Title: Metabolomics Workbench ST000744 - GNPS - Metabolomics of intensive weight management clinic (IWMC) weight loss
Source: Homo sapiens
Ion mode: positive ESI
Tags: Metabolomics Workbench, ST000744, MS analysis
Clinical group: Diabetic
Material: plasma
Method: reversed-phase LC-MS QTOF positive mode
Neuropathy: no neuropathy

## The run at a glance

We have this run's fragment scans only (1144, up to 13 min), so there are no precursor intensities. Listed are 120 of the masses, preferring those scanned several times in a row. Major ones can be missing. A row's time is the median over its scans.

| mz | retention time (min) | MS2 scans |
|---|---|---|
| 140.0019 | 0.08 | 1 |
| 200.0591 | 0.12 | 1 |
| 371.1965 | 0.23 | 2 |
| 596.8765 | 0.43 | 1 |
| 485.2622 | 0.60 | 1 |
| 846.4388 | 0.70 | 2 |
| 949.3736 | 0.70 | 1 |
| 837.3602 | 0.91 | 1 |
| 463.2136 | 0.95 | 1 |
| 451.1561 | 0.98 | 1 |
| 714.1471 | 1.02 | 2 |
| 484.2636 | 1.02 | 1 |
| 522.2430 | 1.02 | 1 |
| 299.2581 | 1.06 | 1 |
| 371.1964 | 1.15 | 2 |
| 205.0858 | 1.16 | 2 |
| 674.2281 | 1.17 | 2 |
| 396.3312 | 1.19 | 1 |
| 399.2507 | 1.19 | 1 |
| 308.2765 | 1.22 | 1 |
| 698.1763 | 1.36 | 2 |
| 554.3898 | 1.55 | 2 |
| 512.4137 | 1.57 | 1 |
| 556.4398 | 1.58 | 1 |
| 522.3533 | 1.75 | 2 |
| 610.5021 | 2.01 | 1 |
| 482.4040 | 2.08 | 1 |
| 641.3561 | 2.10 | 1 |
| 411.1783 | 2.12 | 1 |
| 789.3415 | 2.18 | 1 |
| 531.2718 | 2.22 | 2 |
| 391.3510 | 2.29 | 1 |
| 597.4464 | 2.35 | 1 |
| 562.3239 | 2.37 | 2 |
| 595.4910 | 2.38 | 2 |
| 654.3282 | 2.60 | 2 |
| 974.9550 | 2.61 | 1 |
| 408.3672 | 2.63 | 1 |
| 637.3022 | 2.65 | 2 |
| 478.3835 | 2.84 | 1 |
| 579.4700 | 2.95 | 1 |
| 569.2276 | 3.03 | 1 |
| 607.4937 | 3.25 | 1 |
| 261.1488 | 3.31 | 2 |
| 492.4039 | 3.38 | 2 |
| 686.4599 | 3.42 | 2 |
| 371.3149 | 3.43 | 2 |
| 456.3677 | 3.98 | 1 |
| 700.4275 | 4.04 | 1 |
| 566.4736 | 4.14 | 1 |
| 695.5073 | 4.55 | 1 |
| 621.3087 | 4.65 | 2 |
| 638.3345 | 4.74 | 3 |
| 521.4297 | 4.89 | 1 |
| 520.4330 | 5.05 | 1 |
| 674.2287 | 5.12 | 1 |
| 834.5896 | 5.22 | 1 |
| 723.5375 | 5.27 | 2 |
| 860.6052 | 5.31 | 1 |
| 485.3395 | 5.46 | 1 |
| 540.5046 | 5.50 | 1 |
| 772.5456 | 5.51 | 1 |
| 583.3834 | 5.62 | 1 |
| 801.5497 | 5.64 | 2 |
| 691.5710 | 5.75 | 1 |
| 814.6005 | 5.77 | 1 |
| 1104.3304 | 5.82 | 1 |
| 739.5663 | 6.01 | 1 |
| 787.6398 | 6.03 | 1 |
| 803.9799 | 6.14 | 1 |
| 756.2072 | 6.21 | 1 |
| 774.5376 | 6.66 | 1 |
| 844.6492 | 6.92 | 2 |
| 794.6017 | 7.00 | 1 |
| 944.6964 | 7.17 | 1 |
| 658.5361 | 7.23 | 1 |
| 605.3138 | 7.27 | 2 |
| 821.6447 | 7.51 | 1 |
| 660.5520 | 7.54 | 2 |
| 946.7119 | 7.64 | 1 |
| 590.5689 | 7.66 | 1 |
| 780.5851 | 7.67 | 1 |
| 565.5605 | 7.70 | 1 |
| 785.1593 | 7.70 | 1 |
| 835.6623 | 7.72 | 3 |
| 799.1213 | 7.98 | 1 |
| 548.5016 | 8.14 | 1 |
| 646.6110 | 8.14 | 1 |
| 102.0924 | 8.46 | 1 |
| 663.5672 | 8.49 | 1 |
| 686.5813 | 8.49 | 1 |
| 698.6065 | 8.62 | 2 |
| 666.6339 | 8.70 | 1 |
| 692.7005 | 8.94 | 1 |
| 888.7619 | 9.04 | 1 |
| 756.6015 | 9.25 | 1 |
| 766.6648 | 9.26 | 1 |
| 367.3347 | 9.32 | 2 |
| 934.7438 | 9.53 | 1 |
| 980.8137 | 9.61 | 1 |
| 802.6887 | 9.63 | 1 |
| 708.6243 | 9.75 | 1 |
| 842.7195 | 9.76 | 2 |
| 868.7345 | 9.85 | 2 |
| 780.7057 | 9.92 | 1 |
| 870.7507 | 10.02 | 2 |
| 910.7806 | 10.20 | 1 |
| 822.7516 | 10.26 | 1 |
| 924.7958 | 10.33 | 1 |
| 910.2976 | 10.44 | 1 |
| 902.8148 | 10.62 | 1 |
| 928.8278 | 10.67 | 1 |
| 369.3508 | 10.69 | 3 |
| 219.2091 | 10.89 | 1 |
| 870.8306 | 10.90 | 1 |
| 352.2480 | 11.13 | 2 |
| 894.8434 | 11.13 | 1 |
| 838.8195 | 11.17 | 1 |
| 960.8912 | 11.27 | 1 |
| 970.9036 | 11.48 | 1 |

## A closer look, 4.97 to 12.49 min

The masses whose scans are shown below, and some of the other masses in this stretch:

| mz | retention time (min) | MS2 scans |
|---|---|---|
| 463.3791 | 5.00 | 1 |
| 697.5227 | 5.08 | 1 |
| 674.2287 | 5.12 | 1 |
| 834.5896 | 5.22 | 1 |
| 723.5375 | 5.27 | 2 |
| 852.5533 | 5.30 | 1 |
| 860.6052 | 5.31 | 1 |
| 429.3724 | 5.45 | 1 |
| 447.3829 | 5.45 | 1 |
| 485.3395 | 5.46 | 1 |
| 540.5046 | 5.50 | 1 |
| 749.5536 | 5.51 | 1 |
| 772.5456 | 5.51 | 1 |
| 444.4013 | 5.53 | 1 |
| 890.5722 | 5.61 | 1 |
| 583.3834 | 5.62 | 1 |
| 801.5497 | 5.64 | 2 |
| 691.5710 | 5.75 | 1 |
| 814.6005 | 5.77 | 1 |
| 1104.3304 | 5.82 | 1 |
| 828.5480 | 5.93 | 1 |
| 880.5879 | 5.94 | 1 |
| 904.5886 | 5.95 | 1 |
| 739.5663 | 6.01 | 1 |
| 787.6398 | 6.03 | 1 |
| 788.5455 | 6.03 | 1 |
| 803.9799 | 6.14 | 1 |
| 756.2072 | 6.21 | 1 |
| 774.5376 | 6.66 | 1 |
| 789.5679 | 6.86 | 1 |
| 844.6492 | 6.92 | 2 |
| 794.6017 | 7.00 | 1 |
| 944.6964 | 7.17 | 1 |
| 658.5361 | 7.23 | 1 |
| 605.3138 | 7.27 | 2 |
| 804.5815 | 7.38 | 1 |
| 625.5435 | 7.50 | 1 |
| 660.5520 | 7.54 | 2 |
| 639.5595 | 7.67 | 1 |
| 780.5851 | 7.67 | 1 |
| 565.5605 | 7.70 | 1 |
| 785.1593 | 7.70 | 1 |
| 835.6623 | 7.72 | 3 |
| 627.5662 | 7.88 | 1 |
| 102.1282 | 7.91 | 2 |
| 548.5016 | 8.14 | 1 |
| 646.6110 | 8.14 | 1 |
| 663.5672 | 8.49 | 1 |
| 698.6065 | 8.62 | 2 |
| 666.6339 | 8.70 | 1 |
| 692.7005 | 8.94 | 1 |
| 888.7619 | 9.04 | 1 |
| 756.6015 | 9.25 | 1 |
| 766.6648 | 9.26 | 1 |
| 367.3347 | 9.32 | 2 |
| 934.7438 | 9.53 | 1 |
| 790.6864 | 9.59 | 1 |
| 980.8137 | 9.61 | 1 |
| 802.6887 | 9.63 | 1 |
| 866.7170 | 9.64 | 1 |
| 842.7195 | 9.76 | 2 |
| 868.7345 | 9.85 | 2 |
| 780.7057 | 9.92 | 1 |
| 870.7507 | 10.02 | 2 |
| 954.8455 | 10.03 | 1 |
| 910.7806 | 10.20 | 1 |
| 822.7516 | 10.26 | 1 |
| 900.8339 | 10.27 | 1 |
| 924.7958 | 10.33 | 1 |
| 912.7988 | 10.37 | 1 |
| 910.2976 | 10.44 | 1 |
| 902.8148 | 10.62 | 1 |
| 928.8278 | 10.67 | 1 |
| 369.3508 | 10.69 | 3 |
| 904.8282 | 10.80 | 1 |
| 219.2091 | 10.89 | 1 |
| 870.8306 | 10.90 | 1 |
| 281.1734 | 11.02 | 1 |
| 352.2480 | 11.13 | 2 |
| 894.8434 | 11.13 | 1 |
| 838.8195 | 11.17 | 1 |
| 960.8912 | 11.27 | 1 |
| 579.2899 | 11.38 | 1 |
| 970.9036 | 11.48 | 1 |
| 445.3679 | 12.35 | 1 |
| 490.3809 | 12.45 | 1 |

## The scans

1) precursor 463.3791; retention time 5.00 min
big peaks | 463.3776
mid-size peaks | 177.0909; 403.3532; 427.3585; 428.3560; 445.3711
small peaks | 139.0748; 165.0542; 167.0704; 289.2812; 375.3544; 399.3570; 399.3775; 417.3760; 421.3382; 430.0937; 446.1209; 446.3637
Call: Losses from the precursor: H2O to 445.3711, 2 H2O to 427.3585, CH2O2 to 417.3760. Tentative formulas, best first: C26H55O4S+ 0.21. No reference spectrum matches.

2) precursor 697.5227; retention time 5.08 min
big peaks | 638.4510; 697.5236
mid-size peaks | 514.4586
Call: Lipid SM 32:1;O2 (C37H75N2O6P, [M+Na]+); chains and positions are not fixed.
Assigned peaks:
638.4510: C34H66NNaO6P+ (loss of C3H9N)
697.5236: C37H75N2NaO6P+ precursor

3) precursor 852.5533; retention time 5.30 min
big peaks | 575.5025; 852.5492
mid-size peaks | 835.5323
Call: Likely formula C43H79O13P ([M+NH4]+, ion C43H83NO13P+).
Assigned peaks:
575.5025: C37H67O4+
835.5323: C43H80O13P+ (loss of NH3)

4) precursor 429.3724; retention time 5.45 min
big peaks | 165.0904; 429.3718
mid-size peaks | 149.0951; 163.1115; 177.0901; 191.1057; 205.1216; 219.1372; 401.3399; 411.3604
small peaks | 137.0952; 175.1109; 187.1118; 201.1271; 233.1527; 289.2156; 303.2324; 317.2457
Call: The ion is C29H49O2+.
Assigned peaks:
137.0952: C9H13O+
149.0951: C10H13O+
163.1115: C11H15O+
165.0904: C10H13O2+
175.1109: C12H15O+
177.0901: C11H13O2+
187.1118: C13H15O+
191.1057: C12H15O2+
201.1271: C14H17O+
205.1216: C13H17O2+
219.1372: C14H19O2+
233.1527: C15H21O2+
289.2156: C19H29O2+
303.2324: C20H31O2+
317.2457: C21H33O2+
401.3399: C27H45O2+ (loss of C2H4)
411.3604: C29H47O+ (loss of H2O)
429.3718: C29H49O2+ precursor

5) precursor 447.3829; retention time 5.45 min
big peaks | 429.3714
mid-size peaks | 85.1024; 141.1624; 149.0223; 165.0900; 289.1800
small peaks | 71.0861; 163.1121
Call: Tentatively Tocopherylquinone, CC1=C(C)C(=O)C(CCC(C)(O)CCCC(C)CCCC(C)CCCC(C)C)=C(C)C1=O or a related isomer (C29H50O3, [M+H]+).
Assigned peaks:
71.0861: C5H11+
163.1121: C11H15O+
165.0900: C10H13O2+
429.3714: C29H49O2+ (loss of H2O)

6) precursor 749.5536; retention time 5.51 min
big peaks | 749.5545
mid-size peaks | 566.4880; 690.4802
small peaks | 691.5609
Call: Likely formula C41H79N2O6P ([M+Na]+, ion C41H79N2NaO6P+). Likely class: Sphingolipids.
Assigned peaks:
690.4802: C38H70NNaO6P+ (loss of C3H9N)
749.5545: C41H79N2NaO6P+ precursor

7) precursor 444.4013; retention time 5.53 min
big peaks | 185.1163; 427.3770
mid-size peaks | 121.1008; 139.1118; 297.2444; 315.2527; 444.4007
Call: Likely formula C26H50O4 ([M+NH4]+, ion C26H54NO4+).
Assigned peaks:
121.1008: C9H13+
139.1118: C9H15O+
185.1163: C10H17O3+
315.2527: C18H35O4+
427.3770: C26H51O4+ (loss of NH3)
444.4007: C26H54NO4+ precursor

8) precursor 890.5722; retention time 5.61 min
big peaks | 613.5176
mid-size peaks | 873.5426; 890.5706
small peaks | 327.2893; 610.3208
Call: Lipid: PI 37:4 (C46H81O13P, [M+NH4]+). Only the total of carbons and double bonds is known.
Assigned peaks:
327.2893: C20H39O3+
613.5176: C40H69O4+
873.5426: C46H82O13P+ (loss of NH3)
890.5706: C46H85NO13P+ precursor

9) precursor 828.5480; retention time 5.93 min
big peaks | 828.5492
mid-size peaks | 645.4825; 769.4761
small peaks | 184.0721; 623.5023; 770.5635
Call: Likely formula C46H80NO8P ([M+Na]+, ion C46H80NNaO8P+).
Assigned peaks:
769.4761: C43H71NaO8P+ (loss of C3H9N)
828.5492: C46H80NNaO8P+ precursor

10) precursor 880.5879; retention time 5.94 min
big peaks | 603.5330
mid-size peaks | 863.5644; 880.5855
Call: Likely formula C45H83O13P ([M+NH4]+, ion C45H87NO13P+).
Assigned peaks:
603.5330: C39H71O4+
863.5644: C45H84O13P+ (loss of NH3)
880.5855: C45H87NO13P+ precursor

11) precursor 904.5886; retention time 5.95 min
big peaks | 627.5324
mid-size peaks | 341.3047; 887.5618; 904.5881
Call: Likely formula C47H83O13P ([M+NH4]+, ion C47H87NO13P+).
Assigned peaks:
341.3047: C21H41O3+
627.5324: C41H71O4+
887.5618: C47H84O13P+ (loss of NH3)
904.5881: C47H87NO13P+ precursor

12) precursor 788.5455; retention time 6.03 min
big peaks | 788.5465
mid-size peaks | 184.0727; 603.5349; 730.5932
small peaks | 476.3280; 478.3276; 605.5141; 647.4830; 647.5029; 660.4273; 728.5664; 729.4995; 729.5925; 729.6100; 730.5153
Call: The ion is C42H79NO10P+.
Assigned peaks:
184.0727: C5H15NO4P+
478.3276: C24H49NO6P+
603.5349: C39H71O4+
605.5141: C38H69O5+
647.4830: C39H68O5P+
647.5029: C36H72O7P+
660.4273: C34H63NO9P+
788.5465: C42H79NO10P+ precursor

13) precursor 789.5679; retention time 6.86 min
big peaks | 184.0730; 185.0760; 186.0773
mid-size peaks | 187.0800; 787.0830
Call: Ion formula probably C42H82N2O9P+.
Assigned peaks:
184.0730: C5H15NO4P+
185.0760: C4H13N2O6+
186.0773: C8H12NO4+

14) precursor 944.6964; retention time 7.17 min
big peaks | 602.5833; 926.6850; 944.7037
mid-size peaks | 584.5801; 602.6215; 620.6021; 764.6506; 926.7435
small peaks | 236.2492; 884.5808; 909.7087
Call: The ion is C52H98NO13+.
Assigned peaks:
584.5801: C40H74NO+
602.5833: C40H76NO2+
602.6215: C41H80NO+
620.6021: C40H78NO3+
764.6506: C50H86NO4+
944.7037: C52H98NO13+ precursor

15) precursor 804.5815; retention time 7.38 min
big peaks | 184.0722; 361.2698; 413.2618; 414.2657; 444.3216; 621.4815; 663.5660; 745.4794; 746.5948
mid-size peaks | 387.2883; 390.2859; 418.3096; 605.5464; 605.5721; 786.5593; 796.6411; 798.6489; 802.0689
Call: Ion formula probably C47H83NO7P+.
Assigned peaks:
184.0722: C5H15NO4P+
387.2883: C25H39O3+
414.2657: C25H36NO4+
444.3216: C24H47NO4P+
621.4815: C34H70O7P+

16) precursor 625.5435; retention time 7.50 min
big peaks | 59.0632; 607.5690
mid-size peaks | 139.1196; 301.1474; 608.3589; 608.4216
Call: Ion formula probably C37H73N2O5+. This ion alone may not settle the call.

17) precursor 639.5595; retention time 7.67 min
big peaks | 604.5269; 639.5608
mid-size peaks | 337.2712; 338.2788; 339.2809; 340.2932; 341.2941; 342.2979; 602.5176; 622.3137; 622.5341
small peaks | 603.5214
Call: Losses from the precursor: NH3 to 622.5341, H2O + NH3 to 604.5269. No confident formula. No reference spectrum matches.

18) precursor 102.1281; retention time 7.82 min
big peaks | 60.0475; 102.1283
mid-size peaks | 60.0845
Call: Ion formula probably C6H16N+.

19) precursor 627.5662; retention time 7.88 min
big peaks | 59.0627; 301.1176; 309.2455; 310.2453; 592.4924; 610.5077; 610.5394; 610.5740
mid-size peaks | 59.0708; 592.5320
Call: Ion formula probably C37H75N2O5+. This ion alone may not settle the call.

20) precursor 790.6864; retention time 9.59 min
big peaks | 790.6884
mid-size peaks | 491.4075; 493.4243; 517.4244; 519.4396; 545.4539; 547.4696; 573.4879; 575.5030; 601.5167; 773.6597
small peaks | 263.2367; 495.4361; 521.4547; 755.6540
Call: triacylglycerol; TG 46:3; C49H88O6; [M+NH4]+. Sum composition; the individual chains are not resolved.
Assigned peaks:
263.2367: C18H31O+
491.4075: C31H55O4+
493.4243: C31H57O4+
517.4244: C33H57O4+
519.4396: C33H59O4+
521.4547: C33H61O4+
545.4539: C35H61O4+
547.4696: C35H63O4+
573.4879: C37H65O4+
575.5030: C37H67O4+
601.5167: C39H69O4+
755.6540: C49H87O5+ (loss of H2O + NH3)
773.6597: C49H89O6+ (loss of NH3)
790.6884: C49H92NO6+ precursor

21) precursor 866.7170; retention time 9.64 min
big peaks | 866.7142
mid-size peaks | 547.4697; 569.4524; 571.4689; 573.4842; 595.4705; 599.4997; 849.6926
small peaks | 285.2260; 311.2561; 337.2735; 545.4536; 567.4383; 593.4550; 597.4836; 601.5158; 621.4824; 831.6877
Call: triacylglycerol; TG 52:7; C55H92O6; [M+NH4]+. Only the total of carbons and double bonds is known.
Assigned peaks:
311.2561: C19H35O3+
337.2735: C21H37O3+
545.4536: C35H61O4+
547.4697: C35H63O4+
567.4383: C37H59O4+
569.4524: C37H61O4+
571.4689: C37H63O4+
573.4842: C37H65O4+
593.4550: C39H61O4+
595.4705: C39H63O4+
597.4836: C39H65O4+
599.4997: C39H67O4+
601.5158: C39H69O4+
831.6877: C55H91O5+ (loss of H2O + NH3)
849.6926: C55H93O6+ (loss of NH3)
866.7142: C55H96NO6+ precursor

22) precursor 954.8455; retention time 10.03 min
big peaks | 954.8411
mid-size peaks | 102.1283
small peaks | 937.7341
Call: Ion formula probably C61H112NO6+. Likely class: Glycerolipids.

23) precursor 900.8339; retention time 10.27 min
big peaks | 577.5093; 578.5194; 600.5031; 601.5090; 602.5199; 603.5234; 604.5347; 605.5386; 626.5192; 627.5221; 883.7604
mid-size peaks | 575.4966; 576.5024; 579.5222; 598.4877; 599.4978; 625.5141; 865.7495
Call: Ion formula probably C58H110NO5+. This ion alone may not settle the call.

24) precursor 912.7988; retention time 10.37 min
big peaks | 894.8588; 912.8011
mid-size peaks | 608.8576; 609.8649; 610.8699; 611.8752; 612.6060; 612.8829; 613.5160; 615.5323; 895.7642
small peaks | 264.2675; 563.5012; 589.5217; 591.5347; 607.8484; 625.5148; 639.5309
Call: Ion formula probably C58H106NO6+.

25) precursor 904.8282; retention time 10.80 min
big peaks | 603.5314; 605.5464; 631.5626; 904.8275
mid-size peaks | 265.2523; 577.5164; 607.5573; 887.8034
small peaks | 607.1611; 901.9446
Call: The ion is C57H110NO6+.
Assigned peaks:
265.2523: C18H33O+
577.5164: C37H69O4+
603.5314: C39H71O4+
605.5464: C39H73O4+
631.5626: C41H75O4+
887.8034: C57H107O6+ (loss of NH3)
904.8275: C57H110NO6+ precursor

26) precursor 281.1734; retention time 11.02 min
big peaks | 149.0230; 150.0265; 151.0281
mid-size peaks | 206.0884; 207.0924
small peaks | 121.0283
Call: Ion formula probably C16H25O4+. The call may need more than this one scan. Much of the strong signal is not assigned to this ion.

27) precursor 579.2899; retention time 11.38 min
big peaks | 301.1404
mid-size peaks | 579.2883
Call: Ion formula probably C32H44NaO8+. This ion alone may not settle the call.
Assigned peaks:
301.1404: C16H22NaO4+
579.2883: C32H44NaO8+ precursor

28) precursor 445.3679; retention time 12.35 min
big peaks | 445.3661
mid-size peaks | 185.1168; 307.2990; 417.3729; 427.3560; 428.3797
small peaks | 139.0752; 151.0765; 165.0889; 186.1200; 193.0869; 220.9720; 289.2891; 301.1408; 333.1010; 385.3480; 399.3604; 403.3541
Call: Losses from the precursor: CO to 417.3729, C2H4O2 to 385.3480. By mass alone: 151.0765 C9H11O2+. No confident formula. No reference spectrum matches.

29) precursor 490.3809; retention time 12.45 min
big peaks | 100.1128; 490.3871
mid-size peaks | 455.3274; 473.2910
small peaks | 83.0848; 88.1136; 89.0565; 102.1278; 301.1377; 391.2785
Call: By mass alone: 102.1278 C6H16N+, 100.1128 C6H14N+, 83.0848 C6H11+. No confident formula. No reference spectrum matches.

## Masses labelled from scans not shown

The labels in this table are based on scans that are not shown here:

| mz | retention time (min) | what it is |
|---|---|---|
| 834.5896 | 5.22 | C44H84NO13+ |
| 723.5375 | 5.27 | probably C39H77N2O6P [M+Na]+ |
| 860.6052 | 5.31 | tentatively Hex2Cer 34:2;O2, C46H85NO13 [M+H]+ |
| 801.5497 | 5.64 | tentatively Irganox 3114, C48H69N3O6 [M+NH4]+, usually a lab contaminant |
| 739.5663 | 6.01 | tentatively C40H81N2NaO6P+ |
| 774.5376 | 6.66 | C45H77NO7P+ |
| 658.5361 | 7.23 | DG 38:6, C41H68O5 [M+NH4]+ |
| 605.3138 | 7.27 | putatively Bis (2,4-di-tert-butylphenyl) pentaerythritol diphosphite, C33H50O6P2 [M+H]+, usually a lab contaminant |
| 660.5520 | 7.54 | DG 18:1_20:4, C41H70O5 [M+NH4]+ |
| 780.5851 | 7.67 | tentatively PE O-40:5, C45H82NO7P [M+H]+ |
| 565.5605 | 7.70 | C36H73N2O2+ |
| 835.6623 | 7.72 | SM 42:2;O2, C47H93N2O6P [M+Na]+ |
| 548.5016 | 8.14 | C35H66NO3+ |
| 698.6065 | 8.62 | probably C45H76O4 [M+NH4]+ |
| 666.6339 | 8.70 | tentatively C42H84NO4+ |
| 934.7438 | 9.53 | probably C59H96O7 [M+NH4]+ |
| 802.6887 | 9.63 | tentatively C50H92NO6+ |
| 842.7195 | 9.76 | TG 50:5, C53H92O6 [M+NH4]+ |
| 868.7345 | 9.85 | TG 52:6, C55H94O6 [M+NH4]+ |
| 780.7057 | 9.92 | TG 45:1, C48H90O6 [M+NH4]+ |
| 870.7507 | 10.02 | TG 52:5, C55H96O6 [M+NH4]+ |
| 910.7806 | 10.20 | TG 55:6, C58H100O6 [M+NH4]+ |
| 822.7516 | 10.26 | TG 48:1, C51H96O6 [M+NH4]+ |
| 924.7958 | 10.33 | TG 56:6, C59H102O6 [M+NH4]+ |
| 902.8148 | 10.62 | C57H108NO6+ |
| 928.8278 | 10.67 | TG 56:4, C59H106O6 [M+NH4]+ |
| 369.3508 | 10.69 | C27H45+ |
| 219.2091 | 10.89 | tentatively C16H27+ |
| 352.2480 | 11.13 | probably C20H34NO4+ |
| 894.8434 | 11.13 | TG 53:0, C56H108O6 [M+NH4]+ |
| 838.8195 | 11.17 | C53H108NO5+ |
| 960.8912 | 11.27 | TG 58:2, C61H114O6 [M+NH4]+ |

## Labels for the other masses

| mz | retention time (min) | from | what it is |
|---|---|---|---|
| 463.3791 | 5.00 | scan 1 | unassigned |
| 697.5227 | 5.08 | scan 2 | SM 32:1;O2, C37H75N2O6P [M+Na]+ |
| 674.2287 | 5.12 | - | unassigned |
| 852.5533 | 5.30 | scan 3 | probably C43H79O13P [M+NH4]+ |
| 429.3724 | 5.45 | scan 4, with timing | probably [M+H-H2O]+ of the molecule that gives 447.3829 (tentatively Tocopherylquinone or an isomer) |
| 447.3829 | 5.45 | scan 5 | tentatively Tocopherylquinone or an isomer, C29H50O3 [M+H]+ |
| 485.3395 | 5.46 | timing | probably [M+K]+ of the molecule that gives 447.3829 (tentatively Tocopherylquinone or an isomer) |
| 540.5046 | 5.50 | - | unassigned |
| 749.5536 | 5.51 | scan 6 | probably C41H79N2O6P [M+Na]+ |
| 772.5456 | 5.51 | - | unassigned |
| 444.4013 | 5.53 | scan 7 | probably C26H50O4 [M+NH4]+ |
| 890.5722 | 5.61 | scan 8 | PI 37:4, C46H81O13P [M+NH4]+ |
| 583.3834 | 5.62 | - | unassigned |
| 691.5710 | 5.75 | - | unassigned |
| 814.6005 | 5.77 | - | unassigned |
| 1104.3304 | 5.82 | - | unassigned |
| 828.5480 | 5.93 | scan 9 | probably C46H80NO8P [M+Na]+ |
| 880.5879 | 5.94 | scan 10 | probably C45H83O13P [M+NH4]+ |
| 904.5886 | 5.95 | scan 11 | probably C47H83O13P [M+NH4]+ |
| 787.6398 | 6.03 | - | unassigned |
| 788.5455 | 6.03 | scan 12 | C42H79NO10P+ |
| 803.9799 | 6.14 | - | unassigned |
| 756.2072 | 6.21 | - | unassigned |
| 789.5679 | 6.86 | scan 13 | tentatively C42H82N2O9P+ |
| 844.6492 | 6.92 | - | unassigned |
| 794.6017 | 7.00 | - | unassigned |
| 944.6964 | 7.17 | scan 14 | C52H98NO13+ |
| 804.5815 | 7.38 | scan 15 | tentatively C47H83NO7P+ |
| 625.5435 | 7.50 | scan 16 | tentatively C37H73N2O5+ |
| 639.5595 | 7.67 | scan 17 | unassigned |
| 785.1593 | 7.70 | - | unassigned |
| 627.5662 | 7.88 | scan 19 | tentatively C37H75N2O5+ |
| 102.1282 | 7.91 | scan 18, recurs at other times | tentatively C6H16N+ (perhaps background, or a peak's tail) |
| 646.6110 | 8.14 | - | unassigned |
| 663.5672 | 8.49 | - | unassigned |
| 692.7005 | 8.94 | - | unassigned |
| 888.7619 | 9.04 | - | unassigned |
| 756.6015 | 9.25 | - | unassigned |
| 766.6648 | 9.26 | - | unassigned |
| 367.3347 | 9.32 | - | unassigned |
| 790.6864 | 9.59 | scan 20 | TG 46:3, C49H88O6 [M+NH4]+ |
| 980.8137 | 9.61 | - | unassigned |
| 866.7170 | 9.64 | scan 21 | TG 52:7, C55H92O6 [M+NH4]+ |
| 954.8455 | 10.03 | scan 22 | tentatively C61H112NO6+ |
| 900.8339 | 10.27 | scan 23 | tentatively C58H110NO5+ |
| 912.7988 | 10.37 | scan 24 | tentatively C58H106NO6+ |
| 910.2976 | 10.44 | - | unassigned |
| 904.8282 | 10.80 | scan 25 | C57H110NO6+ |
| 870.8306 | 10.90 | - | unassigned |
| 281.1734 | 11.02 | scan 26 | tentatively C16H25O4+ (the spectrum may be mixed) |
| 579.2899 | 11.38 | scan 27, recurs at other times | tentatively C32H44NaO8+ (perhaps background, or a peak's tail) |
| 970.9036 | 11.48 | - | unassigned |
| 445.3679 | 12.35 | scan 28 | unassigned |
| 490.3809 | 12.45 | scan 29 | unassigned |

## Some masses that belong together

- At 5.45 min, 3 masses probably come from one molecule, tentatively Tocopherylquinone or an isomer (C29H50O3): 447.3829 [M+H]+, 485.3395 [M+K]+ and 429.3724 [M+H-H2O]+.